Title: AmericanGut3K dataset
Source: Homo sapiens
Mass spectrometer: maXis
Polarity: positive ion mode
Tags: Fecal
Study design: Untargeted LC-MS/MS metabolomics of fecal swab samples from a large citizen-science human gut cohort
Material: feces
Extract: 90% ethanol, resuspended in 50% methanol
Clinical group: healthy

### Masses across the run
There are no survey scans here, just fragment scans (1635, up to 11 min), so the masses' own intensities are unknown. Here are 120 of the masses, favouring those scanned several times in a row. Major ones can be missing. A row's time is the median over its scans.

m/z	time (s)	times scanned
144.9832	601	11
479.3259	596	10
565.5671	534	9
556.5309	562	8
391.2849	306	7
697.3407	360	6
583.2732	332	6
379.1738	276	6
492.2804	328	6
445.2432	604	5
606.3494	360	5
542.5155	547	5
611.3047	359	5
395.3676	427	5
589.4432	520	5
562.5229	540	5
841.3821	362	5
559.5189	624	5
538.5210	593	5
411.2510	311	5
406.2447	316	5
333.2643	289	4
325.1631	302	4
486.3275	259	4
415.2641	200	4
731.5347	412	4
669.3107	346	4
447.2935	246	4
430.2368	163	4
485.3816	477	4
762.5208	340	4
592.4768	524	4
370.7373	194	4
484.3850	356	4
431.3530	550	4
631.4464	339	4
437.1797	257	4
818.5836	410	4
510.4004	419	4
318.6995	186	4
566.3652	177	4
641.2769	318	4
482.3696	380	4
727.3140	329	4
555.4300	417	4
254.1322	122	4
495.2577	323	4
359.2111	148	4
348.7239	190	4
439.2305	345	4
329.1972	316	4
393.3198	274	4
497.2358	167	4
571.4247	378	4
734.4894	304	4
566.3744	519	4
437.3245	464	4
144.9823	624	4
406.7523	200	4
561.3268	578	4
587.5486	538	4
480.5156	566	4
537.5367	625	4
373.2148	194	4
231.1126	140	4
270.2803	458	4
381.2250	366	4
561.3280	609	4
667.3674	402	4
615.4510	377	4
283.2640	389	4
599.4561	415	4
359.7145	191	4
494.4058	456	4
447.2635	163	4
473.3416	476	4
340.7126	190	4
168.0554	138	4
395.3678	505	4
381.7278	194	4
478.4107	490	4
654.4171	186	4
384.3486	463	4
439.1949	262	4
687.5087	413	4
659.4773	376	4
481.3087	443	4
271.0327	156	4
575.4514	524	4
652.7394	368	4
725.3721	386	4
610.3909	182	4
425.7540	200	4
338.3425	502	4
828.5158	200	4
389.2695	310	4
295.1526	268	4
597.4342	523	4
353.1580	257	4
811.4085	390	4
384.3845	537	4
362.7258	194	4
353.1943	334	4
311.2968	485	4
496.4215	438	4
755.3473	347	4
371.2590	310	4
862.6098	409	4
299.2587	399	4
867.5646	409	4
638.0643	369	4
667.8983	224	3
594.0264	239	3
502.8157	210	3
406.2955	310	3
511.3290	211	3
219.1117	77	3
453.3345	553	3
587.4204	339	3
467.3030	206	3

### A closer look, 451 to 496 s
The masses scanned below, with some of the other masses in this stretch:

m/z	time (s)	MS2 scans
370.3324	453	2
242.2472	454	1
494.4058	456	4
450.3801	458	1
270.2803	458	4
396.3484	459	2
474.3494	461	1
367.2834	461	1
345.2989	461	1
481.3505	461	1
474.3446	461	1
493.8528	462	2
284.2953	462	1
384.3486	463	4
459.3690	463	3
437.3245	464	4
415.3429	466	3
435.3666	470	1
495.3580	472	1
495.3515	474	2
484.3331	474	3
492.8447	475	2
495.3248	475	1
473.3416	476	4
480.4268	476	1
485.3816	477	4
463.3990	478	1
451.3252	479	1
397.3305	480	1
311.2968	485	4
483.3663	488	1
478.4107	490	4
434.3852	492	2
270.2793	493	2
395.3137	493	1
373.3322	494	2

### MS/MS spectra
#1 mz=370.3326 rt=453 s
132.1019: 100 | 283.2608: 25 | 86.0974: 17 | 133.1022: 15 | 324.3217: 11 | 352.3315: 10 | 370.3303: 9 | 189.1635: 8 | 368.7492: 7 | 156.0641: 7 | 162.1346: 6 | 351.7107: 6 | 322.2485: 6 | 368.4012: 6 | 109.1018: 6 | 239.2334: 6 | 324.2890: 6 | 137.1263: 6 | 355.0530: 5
Composition C22H44NO3+; not identified further. A better scan would help confirm this.
Annotated peaks: m/z 109.1018 C8H13+ | m/z 132.1019 C6H14NO2+ | m/z 189.1635 C14H21+ | m/z 283.2608 C18H35O2+ (loss of C4H9NO) | m/z 324.2890 C20H38NO2+ (loss of C2H6O) | m/z 370.3303 precursor

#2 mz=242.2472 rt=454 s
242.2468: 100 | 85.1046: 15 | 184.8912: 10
Ion formula probably C15H32NO+. A better scan would help confirm this.

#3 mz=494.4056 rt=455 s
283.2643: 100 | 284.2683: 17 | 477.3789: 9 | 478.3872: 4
Composition C26H56NO7+; not identified further. Some main peaks are unassigned, so the spectrum may be mixed.

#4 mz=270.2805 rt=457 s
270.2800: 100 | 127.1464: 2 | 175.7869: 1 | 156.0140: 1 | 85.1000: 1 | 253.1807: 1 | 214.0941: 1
Ion formula probably C17H36NO+. A better scan would help confirm this.

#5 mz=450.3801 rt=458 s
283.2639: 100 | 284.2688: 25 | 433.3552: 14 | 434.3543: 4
Composition C24H52NO6+; not identified further. Some main peaks are unassigned, so the spectrum may be mixed.

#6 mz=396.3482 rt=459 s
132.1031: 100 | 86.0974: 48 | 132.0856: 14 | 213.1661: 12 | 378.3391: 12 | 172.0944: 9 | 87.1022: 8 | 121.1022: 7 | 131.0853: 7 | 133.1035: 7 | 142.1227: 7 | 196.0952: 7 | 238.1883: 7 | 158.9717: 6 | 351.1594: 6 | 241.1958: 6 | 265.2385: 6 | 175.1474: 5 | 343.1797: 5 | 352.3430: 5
Composition C24H46NO3+; not identified further. A better scan would help confirm this.

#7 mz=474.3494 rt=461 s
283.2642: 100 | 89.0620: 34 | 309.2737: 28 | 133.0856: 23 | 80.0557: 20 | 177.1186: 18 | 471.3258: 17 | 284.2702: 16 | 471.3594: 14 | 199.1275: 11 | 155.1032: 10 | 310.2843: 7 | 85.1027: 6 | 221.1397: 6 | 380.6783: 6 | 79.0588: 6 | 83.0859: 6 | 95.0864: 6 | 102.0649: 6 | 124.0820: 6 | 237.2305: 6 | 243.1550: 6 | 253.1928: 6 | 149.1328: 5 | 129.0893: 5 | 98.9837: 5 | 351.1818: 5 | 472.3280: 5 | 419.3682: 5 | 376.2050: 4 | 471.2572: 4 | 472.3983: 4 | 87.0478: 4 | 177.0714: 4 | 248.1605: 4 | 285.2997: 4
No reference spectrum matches. No formula scored well. By mass alone: 149.1328 C11H17+, 102.0649 C3H8N3O+, 95.0864 C7H11+, 83.0859 C6H11+.

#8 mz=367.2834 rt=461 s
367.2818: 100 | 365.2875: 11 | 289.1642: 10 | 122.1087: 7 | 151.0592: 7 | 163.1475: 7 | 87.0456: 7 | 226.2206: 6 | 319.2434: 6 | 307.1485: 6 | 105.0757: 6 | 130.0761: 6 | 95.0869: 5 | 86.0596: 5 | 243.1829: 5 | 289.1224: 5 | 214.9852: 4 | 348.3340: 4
Ion formula probably C20H40NaO4+. A better scan would help confirm this.

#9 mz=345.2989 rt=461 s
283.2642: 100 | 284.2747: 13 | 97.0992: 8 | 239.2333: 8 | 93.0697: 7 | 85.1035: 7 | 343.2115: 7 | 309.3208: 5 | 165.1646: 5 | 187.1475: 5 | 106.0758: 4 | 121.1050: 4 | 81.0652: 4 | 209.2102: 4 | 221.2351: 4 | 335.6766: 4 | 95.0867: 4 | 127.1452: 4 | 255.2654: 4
Ion formula probably C20H41O4+.
Annotated peaks: m/z 93.0697 C7H9+ | m/z 187.1475 C14H19+ | m/z 283.2642 C18H35O2+ (loss of C2H6O2)
Candidates for C20H40O4 [M+H]+, with the chance of each: 2-(2-hydroxyethoxy)ethyl hexadecanoate, CCCCCCCCCCCCCCCC(=O)OCCOCCO (0.25) | 2-(2-hydroxyethoxy)ethyl 2-hexyldecanoate, CCCCCCCCC(CCCCCC)C(=O)OCCOCCO (0.07) | methyl 18-(hydroxymethoxy)octadecanoate, COC(=O)CCCCCCCCCCCCCCCCCOCO (0.07) | 2-hydroxyethyl 9-hydroxyoctadecanoate, CCCCCCCCCC(O)CCCCCCCC(=O)OCCO (0.06) | ethyl 16-(methoxymethoxy)hexadecanoate, CCOC(=O)CCCCCCCCCCCCCCCOCOC (0.04) | none of these (0.51)

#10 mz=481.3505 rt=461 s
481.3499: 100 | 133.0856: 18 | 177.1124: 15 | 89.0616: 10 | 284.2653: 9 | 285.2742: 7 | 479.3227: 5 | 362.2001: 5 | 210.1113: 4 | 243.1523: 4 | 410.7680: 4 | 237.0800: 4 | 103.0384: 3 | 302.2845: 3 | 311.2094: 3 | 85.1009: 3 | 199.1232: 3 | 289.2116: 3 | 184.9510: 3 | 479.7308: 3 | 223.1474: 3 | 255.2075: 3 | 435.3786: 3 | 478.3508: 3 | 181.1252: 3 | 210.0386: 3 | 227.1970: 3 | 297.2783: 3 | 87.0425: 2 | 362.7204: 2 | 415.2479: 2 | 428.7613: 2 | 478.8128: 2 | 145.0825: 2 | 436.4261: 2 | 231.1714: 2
Composition C26H50NaO6+; not identified further. Another ion of the same compound would help confirm this.

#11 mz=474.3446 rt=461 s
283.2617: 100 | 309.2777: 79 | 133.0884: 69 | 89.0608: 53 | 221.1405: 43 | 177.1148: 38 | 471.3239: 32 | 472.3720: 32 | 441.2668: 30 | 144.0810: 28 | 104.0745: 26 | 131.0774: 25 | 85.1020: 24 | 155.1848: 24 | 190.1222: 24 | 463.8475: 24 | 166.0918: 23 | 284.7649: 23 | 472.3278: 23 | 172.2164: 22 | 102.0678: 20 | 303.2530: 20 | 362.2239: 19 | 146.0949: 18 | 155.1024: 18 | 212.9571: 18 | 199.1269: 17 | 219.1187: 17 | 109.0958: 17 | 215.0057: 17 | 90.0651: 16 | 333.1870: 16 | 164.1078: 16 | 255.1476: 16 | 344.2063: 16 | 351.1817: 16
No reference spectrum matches. No formula scored well. By mass alone: 144.0810 C10H10N+, 85.1020 C6H13+.

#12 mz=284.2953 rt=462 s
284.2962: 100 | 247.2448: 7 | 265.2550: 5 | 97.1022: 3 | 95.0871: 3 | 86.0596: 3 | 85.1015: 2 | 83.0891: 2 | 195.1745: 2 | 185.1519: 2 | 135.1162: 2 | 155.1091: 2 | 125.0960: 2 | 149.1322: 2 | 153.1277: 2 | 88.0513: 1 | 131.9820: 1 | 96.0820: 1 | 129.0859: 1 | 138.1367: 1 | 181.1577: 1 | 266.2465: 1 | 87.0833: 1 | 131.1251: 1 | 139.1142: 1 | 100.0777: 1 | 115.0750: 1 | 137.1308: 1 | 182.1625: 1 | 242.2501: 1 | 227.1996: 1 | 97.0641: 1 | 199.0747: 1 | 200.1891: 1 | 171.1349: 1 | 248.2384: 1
Ion formula probably C18H38NO+.

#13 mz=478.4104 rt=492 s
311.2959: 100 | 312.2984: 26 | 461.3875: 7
Composition C26H56NO6+; not identified further. Some main peaks are unassigned, so the spectrum may be mixed.

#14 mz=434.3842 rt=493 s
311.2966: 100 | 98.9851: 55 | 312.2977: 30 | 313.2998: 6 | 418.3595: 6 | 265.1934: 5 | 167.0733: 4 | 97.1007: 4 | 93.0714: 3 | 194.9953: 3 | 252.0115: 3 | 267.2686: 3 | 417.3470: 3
Composition C24H52NO5+; not identified further. Some main peaks are unassigned, so the spectrum may be mixed.

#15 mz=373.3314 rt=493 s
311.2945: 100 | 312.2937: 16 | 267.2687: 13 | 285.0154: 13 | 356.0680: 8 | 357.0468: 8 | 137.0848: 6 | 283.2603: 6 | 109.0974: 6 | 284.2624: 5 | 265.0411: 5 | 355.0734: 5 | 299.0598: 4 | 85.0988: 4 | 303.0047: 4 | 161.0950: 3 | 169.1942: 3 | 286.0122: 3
Ion C22H45O4+, likely [M+H]+ of C22H44O4; structure open. A better scan would help confirm this.
Annotated peaks: m/z 267.2687 C18H35O+ | m/z 311.2945 C20H39O2+ (loss of C2H6O2)
Candidates for C22H44O4 [M+H]+, with the chance of each: 2-(2-hydroxyethoxy)ethyl octadecanoate, CCCCCCCCCCCCCCCCCC(=O)OCCOCCO (0.31) | 2-(2-hydroxyethoxy)ethyl 16-methylheptadecanoate, CC(C)CCCCCCCCCCCCCCC(=O)OCCOCCO (0.06) | 2-(2-hydroxyethoxy)ethyl 2-octyldecanoate, CCCCCCCCC(CCCCCCCC)C(=O)OCCOCCO (0.05) | none of these (0.58)

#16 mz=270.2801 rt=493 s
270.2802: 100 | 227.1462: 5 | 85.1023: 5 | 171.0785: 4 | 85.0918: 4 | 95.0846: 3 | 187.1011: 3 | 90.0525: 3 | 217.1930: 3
Ion formula probably C17H36NO+. A better scan would help confirm this.

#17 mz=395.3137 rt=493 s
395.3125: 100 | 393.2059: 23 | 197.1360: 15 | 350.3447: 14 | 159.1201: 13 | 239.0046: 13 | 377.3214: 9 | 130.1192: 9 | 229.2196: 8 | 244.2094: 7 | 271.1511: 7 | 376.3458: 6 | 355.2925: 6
Elutes with scan 15, and the two masses fit one molecule, C22H44O4, as [M+H]+ there and [M+Na]+ here. Going by this scan only: Ion formula probably C24H43O4+. A better scan would help confirm this.

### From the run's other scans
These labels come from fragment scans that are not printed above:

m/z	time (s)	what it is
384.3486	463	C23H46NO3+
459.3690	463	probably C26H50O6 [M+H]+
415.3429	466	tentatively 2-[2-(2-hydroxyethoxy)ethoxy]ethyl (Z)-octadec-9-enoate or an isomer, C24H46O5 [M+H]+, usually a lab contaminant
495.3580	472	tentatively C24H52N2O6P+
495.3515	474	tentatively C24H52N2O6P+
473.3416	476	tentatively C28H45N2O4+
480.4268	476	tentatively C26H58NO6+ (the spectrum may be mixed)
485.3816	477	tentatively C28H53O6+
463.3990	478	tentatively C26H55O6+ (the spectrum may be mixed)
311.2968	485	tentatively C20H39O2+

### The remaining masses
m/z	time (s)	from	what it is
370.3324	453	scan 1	probably C22H44NO3+
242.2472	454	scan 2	tentatively C15H32NO+
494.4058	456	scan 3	probably C26H56NO7+ (the spectrum may be mixed)
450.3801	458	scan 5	probably C24H52NO6+ (the spectrum may be mixed)
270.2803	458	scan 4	tentatively C17H36NO+
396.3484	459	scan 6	probably C24H46NO3+
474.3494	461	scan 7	unknown
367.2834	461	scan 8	tentatively C20H40NaO4+
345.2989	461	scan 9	tentatively C20H41O4+
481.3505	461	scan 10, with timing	probably [M+Na]+ of the molecule that gives 459.3690 (C26H50O6)
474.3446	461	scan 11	unknown
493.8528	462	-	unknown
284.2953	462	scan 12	tentatively C18H38NO+
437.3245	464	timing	probably [M+Na]+ of the molecule that gives 415.3429 (C24H46O5), usually a lab contaminant
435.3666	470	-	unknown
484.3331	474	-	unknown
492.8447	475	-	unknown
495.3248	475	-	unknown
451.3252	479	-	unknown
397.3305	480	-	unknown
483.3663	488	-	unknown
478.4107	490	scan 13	probably C26H56NO6+ (the spectrum may be mixed)
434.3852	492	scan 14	probably C24H52NO5+ (the spectrum may be mixed)
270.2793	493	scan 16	tentatively C17H36NO+
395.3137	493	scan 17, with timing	tentatively C24H43O4+, though it may just be [M+Na]+ of the molecule that gives 373.3322 (C22H44O4)
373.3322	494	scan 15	probably C22H44O4 [M+H]+

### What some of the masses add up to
- At 463 s, 2 masses probably come from one molecule, C26H50O6: 459.3690 [M+H]+ and 481.3505 [M+Na]+.
- At 466 s, 2 masses probably come from one molecule, tentatively 2-[2-(2-hydroxyethoxy)ethoxy]ethyl (Z)-octadec-9-enoate or an isomer (C24H46O5), usually a lab contaminant: 415.3429 [M+H]+ and 437.3245 [M+Na]+.